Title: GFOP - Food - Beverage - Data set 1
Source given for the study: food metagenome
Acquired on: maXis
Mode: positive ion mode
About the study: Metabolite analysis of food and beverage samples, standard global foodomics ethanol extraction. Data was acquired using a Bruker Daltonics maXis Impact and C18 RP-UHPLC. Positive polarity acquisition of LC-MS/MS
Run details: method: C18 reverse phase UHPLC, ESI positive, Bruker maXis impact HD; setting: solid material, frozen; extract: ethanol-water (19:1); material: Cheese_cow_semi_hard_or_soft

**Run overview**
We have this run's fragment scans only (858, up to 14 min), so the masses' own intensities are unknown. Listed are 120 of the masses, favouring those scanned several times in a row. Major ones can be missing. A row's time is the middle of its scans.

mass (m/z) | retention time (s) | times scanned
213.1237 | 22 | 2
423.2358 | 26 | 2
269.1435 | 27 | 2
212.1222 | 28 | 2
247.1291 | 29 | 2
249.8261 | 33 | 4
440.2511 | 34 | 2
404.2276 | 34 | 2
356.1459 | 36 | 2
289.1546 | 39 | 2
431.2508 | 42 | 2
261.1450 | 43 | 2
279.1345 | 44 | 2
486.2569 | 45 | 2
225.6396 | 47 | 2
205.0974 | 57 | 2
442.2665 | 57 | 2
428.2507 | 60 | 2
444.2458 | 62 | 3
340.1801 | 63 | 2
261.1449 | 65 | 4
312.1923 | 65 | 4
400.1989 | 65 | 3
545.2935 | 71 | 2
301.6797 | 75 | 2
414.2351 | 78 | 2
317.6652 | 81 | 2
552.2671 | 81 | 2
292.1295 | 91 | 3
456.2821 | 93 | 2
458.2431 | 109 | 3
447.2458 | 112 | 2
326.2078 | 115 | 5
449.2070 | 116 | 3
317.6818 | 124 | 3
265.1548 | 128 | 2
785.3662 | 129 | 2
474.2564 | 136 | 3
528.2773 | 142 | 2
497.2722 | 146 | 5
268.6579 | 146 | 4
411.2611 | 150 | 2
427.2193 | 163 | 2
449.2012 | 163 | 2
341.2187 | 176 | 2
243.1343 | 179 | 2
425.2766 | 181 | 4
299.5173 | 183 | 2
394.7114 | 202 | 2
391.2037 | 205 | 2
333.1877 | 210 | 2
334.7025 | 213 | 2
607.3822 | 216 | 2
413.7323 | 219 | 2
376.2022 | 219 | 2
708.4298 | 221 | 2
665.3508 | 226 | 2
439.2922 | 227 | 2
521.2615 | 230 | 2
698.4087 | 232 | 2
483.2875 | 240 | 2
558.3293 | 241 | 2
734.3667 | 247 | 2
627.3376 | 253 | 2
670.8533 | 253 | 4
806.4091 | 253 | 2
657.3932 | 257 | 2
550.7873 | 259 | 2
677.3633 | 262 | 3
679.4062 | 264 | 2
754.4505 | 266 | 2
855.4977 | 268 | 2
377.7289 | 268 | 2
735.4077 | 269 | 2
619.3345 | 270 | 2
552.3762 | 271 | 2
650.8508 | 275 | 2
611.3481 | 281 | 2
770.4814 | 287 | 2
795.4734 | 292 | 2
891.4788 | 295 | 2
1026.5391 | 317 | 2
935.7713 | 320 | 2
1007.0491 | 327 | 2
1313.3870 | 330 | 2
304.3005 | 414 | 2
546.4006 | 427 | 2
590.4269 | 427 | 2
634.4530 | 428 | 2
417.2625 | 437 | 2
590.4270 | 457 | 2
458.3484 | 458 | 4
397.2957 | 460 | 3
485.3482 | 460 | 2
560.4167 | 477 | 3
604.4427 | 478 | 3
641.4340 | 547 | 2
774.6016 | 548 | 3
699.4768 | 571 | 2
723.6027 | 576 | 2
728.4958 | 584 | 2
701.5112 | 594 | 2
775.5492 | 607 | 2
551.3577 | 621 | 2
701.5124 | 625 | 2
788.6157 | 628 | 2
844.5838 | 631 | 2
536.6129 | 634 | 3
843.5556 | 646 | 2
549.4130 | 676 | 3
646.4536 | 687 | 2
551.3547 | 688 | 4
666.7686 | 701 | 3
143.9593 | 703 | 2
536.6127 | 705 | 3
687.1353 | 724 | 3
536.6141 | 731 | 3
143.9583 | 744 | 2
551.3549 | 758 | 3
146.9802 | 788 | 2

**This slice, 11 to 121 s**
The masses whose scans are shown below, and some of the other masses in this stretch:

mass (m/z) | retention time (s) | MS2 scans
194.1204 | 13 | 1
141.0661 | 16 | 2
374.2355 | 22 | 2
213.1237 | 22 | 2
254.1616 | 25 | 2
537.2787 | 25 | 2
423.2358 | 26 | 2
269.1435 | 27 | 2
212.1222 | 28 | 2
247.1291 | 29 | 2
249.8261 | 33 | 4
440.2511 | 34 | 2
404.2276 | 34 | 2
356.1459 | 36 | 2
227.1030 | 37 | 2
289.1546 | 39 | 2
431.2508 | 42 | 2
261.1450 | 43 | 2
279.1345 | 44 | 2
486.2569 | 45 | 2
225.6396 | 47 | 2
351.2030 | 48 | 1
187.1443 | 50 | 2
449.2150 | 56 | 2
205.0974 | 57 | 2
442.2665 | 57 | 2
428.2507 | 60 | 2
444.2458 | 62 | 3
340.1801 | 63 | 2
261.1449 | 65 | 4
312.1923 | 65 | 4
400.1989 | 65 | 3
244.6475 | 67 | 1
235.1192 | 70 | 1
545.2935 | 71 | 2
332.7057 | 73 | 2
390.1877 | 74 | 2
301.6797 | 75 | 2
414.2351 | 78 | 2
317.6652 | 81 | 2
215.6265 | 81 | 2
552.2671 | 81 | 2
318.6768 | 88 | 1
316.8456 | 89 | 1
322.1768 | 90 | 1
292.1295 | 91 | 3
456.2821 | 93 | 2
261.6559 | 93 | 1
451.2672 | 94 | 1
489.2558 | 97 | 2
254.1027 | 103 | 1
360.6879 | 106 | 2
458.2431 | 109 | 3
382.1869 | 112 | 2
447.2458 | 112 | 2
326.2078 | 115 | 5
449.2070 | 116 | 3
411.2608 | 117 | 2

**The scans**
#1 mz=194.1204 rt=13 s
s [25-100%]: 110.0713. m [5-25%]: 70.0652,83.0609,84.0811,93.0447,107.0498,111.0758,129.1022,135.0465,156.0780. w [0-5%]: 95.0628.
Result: No confident formula. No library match.

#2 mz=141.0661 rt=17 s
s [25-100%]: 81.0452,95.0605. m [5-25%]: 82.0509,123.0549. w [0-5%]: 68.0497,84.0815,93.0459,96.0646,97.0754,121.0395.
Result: Likely imidazole propionate, O=C(O)CCc1c[nH]cn1 (C6H8N2O2, [M+H]+). Class: Azoles.
Chance of each structure for C6H8N2O2 [M+H]+: imidazole propionate, O=C(O)CCc1c[nH]cn1 71%; none of these 29%
Peak formulas, by exact mass: 68.0497: C4H6N+; 81.0452: C4H5N2+; 95.0605: C5H7N2+; 97.0754: C5H9N2+; 123.0549: C6H7N2O+

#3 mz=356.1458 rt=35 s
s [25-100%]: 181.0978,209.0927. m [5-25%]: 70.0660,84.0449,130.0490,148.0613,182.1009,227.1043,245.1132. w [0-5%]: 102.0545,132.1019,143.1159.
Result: Likely formula C15H21N3O7 ([M+H]+, ion C15H22N3O7+).
Chance of each structure: O=C(O)CCC(NC(=O)C1CCCN1C(=O)C1CCC(=O)N1)C(=O)O as [M+H]+ (in silico) 18%; Glu-Pro-Glu, NC(CCC(=O)O)C(=O)N1CCCC1C(=O)NC(CCC(=O)O)C(=O)O as [M+H-H2O]+ 4%; none of these 78%
Peak formulas, by exact mass: 70.0660: C4H8N+; 84.0449: C4H6NO+; 102.0545: C4H8NO2+; 130.0490: C5H8NO3+; 148.0613: C5H10NO4+; 181.0978: C9H13N2O2+; 209.0927: C10H13N2O3+; 245.1132: C10H17N2O5+

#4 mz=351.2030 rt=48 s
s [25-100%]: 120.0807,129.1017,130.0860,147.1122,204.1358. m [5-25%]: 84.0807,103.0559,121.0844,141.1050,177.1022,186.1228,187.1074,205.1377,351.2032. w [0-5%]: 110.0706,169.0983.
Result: Likely phenylalanylglycyllysine, NCCCCC(NC(=O)CNC(=O)C(N)Cc1ccccc1)C(=O)O or a close isomer (C17H26N4O4, [M+H]+).
Peak formulas, by exact mass: 84.0807: C5H10N+; 120.0807: C8H10N+; 129.1017: C6H13N2O+; 130.0860: C6H12NO2+; 147.1122: C6H15N2O2+; 177.1022: C10H13N2O+; 186.1228: C8H16N3O2+; 187.1074: C8H15N2O3+; 351.2032: C17H27N4O4+ precursor

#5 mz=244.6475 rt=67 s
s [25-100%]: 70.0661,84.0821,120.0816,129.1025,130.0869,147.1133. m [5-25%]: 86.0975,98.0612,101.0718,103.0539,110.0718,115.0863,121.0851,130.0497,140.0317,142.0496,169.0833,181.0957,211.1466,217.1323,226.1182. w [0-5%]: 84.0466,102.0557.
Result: No confident formula. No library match.

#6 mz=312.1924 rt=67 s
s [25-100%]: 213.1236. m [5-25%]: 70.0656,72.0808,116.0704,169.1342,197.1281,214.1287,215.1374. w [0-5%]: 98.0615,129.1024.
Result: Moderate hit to Val-pro-pro, CC(C)C(N)C(=O)N1CCCC1C(=O)N1CCCC1C(=O)O; C15H25N3O4 as [M+H]+. The formula is firmer than the structure.
Peak formulas, by exact mass: 70.0656: C4H8N+; 72.0808: C4H10N+; 116.0704: C5H10NO2+; 169.1342: C9H17N2O+; 197.1281: C10H17N2O2+; 213.1236: C10H17N2O3+

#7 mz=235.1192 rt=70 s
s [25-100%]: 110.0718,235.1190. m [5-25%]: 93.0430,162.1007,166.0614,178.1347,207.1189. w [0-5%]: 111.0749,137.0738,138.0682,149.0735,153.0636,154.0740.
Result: Likely Cyclo(his-pro), O=C1C(Cc2cnc[nH]2)N=C(O)C2CCCN12 (C11H14N4O2, [M+H]+). Class: Carboxylic acids and derivatives. A better scan would help confirm this.
Chance of each structure for C11H14N4O2 [M+H]+: Cyclo(his-pro), O=C1C(Cc2cnc[nH]2)N=C(O)C2CCCN12 81%; none of these 19%
Peak formulas, by exact mass: 110.0718: C5H8N3+ histidine immonium; 166.0614: C7H8N3O2+; 235.1190: C11H15N4O2+ precursor

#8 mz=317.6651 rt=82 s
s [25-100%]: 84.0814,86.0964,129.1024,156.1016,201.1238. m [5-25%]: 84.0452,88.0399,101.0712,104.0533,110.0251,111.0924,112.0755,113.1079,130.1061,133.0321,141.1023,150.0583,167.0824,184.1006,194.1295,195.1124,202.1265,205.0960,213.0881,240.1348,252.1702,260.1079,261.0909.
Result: Fragments with one fitting formula: 112.0755 C6H10NO+, 101.0712 C4H9N2O+, 86.0964 C5H12N+. Commonly read as 86.0964 (leucine or isoleucine immonium), though other structures fit. No confident formula. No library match.

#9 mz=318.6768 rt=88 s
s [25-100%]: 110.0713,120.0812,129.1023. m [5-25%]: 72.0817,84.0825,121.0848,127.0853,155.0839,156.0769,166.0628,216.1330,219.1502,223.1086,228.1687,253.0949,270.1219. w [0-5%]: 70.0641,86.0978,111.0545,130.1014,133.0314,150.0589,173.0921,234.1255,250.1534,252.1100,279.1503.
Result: Fragments with one fitting formula: 110.0713 C5H8N3+. Commonly read as 110.0713 (histidine immonium), though other structures fit. No confident formula. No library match.

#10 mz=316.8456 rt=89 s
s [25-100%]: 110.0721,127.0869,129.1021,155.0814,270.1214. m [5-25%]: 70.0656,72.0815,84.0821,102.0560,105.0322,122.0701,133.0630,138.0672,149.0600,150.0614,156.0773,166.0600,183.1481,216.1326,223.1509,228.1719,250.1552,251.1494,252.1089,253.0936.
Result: Fragments with one fitting formula: 70.0656 C4H8N+. No confident formula. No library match.

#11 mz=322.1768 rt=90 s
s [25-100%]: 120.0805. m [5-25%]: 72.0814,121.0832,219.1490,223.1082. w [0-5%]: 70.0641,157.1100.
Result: Likely Val-Phe-Gly, CC(C)C(N)C(=O)NC(Cc1ccccc1)C(=O)NCC(=O)O or a close isomer (C16H23N3O4, [M+H]+). Class: Polypeptides.
Peak formulas, by exact mass: 72.0814: C4H10N+; 120.0805: C8H10N+; 219.1490: C13H19N2O+; 223.1082: C11H15N2O3+

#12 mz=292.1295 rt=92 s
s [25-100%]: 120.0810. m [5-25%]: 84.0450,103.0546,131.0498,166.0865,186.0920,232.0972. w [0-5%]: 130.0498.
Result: Ion formula C14H18N3O4+; adduct and structure open. A better scan would help confirm this.
Peak formulas, by exact mass: 84.0450: C4H6NO+; 103.0546: C8H7+; 120.0810: C8H10N+; 130.0498: C5H8NO3+; 131.0498: C9H7O+; 166.0865: C9H12NO2+; 186.0920: C12H12NO+; 232.0972: C13H14NO3+

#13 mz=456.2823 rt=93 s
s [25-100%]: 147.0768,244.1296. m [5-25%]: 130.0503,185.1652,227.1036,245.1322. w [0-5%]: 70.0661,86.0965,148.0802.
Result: Ion formula C21H38N5O6+; adduct and structure open.
Peak formulas, by exact mass: 70.0661: C4H8N+; 130.0503: C5H8NO3+; 147.0768: C5H11N2O3+; 185.1652: C10H21N2O+; 227.1036: C10H15N2O4+; 244.1296: C10H18N3O4+

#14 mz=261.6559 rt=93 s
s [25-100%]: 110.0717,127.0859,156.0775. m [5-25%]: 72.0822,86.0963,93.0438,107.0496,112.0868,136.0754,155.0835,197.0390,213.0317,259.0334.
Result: No confident formula. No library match.

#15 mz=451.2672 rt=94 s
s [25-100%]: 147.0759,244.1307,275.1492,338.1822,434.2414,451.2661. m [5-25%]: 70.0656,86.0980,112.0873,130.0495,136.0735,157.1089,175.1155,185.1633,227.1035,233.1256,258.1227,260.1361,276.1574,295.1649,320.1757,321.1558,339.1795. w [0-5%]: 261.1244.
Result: [M+H]+ of C21H34N6O5; a weak lead is Arg-Tyr-Ile, CCC(C)C(NC(=O)C(Cc1ccc(O)cc1)NC(=O)C(N)CCCN=C(N)N)C(=O)O or something close to it.
Peak formulas, by exact mass: 70.0656: C4H8N+; 112.0873: C5H10N3+; 130.0495: C5H8NO3+; 147.0759: C5H11N2O3+; 157.1089: C6H13N4O+; 260.1361: C9H18N5O4+; 261.1244: C14H17N2O3+; 295.1649: C15H23N2O4+; 320.1757: C20H22N3O+; 321.1558: C15H21N4O4+; 338.1822: C15H24N5O4+; 451.2661: C21H35N6O5+ precursor

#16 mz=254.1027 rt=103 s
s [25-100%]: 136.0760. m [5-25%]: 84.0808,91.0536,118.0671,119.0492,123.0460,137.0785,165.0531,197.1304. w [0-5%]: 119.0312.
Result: Tentatively N-Lactoyl-tyrosine (N-Lac-Tyr), CC(O)C(=O)NC(Cc1ccc(O)cc1)C(=O)O (C12H15NO5, [M+H]+).
Chance of each structure for C12H15NO5 [M+H]+: N-Lactoyl-tyrosine (N-Lac-Tyr), CC(O)C(=O)NC(Cc1ccc(O)cc1)C(=O)O 66%; none of these 34%
Peak formulas, by exact mass: 84.0808: C5H10N+; 91.0536: C7H7+; 119.0492: C8H7O+; 136.0760: C8H10NO+

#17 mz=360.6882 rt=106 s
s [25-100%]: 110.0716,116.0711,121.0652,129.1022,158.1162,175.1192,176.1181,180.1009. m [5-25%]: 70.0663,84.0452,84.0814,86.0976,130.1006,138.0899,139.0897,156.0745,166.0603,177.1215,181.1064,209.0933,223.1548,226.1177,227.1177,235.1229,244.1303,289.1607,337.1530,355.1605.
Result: Fragments with one fitting formula: 129.1022 C6H13N2O+, 121.0652 C8H9O+, 116.0711 C5H10NO2+, 110.0716 C5H8N3+. Commonly read as 110.0716 (histidine immonium), though other structures fit. No confident formula. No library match.

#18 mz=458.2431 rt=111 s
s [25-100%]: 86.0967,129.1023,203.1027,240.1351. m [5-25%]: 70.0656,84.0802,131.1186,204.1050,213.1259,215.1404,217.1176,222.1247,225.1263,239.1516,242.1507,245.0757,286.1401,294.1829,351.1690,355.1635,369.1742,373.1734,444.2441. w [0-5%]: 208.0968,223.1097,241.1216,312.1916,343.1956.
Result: Fragments with one fitting formula: 129.1023 C6H13N2O+, 86.0967 C5H12N+, 70.0656 C4H8N+. Commonly read as 86.0967 (leucine or isoleucine immonium), 70.0656 (proline immonium), though other structures fit. No confident formula. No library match.

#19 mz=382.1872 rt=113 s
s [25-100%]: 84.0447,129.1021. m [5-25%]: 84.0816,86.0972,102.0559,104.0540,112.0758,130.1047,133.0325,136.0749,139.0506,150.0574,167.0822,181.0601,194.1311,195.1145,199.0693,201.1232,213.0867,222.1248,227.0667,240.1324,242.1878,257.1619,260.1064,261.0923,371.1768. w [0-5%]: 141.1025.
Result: Fragments with one fitting formula: 139.0506 C6H7N2O2+, 129.1021 C6H13N2O+, 112.0758 C6H10NO+, 84.0447 C4H6NO+. Commonly read as 84.0447 (glutamate or glutamine fragment), though other structures fit. No confident formula. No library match.

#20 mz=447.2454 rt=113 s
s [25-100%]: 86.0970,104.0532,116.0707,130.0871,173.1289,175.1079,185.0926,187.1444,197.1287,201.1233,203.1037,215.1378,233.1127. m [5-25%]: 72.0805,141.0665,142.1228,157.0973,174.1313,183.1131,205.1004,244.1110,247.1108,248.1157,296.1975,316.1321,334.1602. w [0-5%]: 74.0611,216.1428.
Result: Fragments with one fitting formula: 173.1289 C8H17N2O2+, 157.0973 C7H13N2O2+, 142.1228 C8H16NO+, 116.0707 C5H10NO2+, 72.0805 C4H10N+. No confident formula. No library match.

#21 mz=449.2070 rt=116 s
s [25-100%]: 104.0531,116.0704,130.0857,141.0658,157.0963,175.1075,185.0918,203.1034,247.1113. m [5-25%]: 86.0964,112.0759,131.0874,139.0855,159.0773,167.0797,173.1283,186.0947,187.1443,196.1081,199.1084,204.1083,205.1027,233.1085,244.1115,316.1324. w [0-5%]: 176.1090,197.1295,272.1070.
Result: [M+H]+ of C18H32N4O7S; a weak lead is CSCCC(NC(=O)C(NC(=O)C(N)C(C)O)C(C)O)C(=O)N1CCCC1C(=O)O or something close to it.
Peak formulas, by exact mass: 86.0964: C5H12N+; 104.0531: C4H10NS+; 112.0759: C6H10NO+; 116.0704: C5H10NO2+; 130.0857: C6H12NO2+; 141.0658: C6H9N2O2+; 157.0963: C7H13N2O2+; 159.0773: C6H11N2O3+; 173.1283: C8H17N2O2+; 175.1075: C7H15N2O3+; 185.0918: C8H13N2O3+; 187.1443: C9H19N2O2+; 196.1081: C9H14N3O2+; 199.1084: C9H15N2O3+; 203.1034: C8H15N2O4+; 247.1113: C10H19N2O3S+; 272.1070: C11H18N3O3S+; 316.1324: C13H22N3O4S+

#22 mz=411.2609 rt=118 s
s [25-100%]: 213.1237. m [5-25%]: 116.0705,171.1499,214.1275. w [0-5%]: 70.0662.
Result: Likely formula C20H34N4O5 ([M+H]+, ion C20H35N4O5+). Class: Polypeptides.
Chance of each structure for C20H34N4O5 [M+H]+: CC(C)C(N)C(=O)NC(C(=O)N1CCCC1C(=O)N1CCCC1C(=O)O)C(C)C 55%; none of these 45%
Peak formulas, by exact mass: 116.0705: C5H10NO2+; 171.1499: C9H19N2O+; 213.1237: C10H17N2O3+

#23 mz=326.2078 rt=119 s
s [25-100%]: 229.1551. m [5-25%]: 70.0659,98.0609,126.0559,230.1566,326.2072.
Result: Likely formula C16H27N3O4 ([M+H]+, ion C16H28N3O4+). Class: Polypeptides. A better scan would help confirm this.
Chance of each structure for C16H27N3O4 [M+H]+: Pro-Pro-Ile, CCC(C)C(NC(=O)C1CCCN1C(=O)C1CCCN1)C(=O)O 23%; Pro-Pro-Leu, CC(C)CC(NC(=O)C1CCCN1C(=O)C1CCCN1)C(=O)O 3%; none of these 74%
Peak formulas, by exact mass: 70.0659: C4H8N+; 98.0609: C5H8NO+; 126.0559: C6H8NO2+; 229.1551: C11H21N2O3+; 326.2072: C16H28N3O4+ precursor

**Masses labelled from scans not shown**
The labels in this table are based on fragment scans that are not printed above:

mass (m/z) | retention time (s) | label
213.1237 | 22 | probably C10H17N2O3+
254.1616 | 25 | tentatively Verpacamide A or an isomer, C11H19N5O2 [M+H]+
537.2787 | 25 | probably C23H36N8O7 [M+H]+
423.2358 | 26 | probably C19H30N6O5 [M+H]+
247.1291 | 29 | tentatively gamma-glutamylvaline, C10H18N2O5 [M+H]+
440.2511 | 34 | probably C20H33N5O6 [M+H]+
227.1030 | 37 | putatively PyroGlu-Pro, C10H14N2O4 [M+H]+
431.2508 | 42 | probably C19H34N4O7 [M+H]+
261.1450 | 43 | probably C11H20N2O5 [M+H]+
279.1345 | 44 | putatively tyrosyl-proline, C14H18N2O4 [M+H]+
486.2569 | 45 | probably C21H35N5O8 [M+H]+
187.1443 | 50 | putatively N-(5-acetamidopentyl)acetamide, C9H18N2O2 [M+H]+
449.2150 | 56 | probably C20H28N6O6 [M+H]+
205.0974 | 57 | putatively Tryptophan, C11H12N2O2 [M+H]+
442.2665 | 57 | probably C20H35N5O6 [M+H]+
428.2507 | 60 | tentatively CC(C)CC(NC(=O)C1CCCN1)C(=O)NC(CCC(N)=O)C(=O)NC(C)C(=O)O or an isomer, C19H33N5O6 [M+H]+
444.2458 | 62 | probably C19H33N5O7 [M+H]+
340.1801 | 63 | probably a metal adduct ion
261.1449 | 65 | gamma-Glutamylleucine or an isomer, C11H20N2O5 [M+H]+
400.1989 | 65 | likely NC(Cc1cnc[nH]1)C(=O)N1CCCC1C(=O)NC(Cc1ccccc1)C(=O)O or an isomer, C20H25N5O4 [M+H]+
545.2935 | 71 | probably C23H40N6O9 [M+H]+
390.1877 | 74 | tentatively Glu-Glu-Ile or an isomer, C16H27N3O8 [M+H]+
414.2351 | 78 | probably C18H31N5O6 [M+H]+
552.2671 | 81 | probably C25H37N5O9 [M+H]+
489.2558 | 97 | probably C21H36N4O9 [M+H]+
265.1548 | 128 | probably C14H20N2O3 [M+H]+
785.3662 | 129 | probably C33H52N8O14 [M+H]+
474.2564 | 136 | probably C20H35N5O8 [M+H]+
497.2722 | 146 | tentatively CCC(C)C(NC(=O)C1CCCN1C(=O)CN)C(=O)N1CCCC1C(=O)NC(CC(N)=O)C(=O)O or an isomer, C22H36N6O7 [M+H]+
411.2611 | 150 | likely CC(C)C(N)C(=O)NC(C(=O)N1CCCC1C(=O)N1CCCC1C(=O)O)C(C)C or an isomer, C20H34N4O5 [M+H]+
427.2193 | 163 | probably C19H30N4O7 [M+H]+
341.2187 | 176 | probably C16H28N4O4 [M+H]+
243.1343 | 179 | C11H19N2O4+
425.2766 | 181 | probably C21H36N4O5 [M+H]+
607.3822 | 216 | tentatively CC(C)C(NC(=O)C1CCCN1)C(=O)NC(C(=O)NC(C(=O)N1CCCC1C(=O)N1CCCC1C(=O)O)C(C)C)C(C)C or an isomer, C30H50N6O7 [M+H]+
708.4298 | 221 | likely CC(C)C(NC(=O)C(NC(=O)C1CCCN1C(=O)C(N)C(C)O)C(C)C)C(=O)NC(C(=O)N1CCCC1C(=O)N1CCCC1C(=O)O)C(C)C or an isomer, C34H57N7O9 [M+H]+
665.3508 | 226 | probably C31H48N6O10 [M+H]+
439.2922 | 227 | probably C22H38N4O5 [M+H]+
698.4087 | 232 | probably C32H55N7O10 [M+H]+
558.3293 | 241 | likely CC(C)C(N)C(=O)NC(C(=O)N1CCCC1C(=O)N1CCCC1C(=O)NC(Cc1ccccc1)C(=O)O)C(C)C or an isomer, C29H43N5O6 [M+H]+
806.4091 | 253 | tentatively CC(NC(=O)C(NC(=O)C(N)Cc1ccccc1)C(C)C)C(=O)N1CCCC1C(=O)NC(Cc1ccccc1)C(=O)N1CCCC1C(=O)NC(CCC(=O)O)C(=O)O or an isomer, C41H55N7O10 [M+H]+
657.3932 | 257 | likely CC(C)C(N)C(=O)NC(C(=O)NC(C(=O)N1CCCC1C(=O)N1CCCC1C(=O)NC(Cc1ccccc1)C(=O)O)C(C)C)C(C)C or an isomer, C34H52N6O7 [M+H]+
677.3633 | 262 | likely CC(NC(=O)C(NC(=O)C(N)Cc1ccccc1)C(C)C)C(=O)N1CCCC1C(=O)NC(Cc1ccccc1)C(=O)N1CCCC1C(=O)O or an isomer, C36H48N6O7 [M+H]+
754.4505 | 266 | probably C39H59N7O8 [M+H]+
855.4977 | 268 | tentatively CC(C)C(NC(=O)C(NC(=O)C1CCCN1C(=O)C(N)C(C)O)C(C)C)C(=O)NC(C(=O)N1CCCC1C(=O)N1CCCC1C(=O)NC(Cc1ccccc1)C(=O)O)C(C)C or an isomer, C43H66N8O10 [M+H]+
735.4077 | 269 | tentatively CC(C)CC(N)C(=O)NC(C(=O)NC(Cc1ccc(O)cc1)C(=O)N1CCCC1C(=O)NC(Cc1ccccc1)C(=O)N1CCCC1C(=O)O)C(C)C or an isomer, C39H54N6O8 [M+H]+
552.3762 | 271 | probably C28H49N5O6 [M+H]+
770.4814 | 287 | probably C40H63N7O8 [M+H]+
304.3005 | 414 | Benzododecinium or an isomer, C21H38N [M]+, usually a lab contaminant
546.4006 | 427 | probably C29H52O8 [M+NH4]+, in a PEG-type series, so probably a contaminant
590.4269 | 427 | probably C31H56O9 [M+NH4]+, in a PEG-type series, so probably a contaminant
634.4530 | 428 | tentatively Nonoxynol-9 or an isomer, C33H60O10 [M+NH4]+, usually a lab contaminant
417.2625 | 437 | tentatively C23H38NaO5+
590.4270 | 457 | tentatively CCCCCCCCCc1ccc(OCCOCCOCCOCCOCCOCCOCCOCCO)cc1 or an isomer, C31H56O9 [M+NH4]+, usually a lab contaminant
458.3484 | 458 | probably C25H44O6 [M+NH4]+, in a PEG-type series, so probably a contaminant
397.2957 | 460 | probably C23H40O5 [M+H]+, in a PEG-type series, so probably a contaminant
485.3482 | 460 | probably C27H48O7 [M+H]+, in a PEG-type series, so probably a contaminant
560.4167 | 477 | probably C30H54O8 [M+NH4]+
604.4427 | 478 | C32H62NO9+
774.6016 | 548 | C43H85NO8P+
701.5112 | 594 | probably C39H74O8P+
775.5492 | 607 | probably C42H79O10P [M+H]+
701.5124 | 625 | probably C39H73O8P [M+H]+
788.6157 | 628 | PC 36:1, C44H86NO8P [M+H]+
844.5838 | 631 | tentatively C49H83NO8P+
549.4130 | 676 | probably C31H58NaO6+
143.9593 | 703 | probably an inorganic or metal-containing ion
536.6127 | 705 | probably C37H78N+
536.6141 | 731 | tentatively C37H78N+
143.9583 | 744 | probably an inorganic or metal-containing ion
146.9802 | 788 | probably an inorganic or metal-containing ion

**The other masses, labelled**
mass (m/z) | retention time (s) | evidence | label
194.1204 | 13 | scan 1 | no label
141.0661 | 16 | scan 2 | likely imidazole propionate, C6H8N2O2 [M+H]+
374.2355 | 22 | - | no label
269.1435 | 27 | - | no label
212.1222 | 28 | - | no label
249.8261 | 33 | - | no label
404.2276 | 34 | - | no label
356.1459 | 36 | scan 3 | probably C15H21N3O7 [M+H]+
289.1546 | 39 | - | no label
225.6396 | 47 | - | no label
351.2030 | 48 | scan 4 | likely phenylalanylglycyllysine or an isomer, C17H26N4O4 [M+H]+
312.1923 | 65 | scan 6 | tentatively Val-pro-pro or an isomer, C15H25N3O4 [M+H]+
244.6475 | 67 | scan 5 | no label
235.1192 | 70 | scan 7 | likely Cyclo(his-pro), C11H14N4O2 [M+H]+
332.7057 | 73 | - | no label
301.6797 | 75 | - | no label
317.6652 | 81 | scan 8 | no label
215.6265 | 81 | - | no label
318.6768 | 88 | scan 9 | no label
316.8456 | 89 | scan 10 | no label
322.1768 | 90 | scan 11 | likely Val-Phe-Gly or an isomer, C16H23N3O4 [M+H]+
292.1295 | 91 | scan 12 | probably C14H18N3O4+
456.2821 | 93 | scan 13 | C21H38N5O6+
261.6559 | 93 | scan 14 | no label
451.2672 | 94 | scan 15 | tentatively Arg-Tyr-Ile or an isomer, C21H34N6O5 [M+H]+
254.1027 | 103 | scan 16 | tentatively N-Lactoyl-tyrosine (N-Lac-Tyr), C12H15NO5 [M+H]+
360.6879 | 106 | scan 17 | no label
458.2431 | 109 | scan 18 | no label
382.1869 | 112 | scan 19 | no label
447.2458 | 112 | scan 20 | no label
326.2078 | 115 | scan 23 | probably C16H27N3O4 [M+H]+
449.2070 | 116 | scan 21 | tentatively CSCCC(NC(=O)C(NC(=O)C(N)C(C)O)C(C)O)C(=O)N1CCCC1C(=O)O or an isomer, C18H32N4O7S [M+H]+
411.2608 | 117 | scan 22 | probably C20H34N4O5 [M+H]+
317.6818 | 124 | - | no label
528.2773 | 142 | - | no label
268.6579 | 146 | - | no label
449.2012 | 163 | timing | probably [M+Na]+ of the molecule that gives 427.2193 (C19H30N4O7)
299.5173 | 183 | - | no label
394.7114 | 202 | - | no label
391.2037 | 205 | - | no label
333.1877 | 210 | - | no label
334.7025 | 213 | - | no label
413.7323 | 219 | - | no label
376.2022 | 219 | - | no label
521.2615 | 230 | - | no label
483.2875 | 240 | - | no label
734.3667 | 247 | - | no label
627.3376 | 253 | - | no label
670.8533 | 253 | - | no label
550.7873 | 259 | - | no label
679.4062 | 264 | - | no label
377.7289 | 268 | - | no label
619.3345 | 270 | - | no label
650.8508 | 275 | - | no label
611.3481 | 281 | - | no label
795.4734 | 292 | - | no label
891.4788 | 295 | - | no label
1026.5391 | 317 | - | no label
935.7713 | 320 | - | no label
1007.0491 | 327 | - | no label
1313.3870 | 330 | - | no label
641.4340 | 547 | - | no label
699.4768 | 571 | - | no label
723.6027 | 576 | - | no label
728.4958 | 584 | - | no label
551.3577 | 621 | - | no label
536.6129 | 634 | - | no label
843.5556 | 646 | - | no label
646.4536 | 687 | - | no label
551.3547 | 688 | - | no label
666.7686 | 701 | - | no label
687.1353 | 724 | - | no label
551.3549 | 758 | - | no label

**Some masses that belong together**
- At 163 s, 2 masses probably come from one molecule, C19H30N4O7: 427.2193 [M+H]+ and 449.2012 [M+Na]+.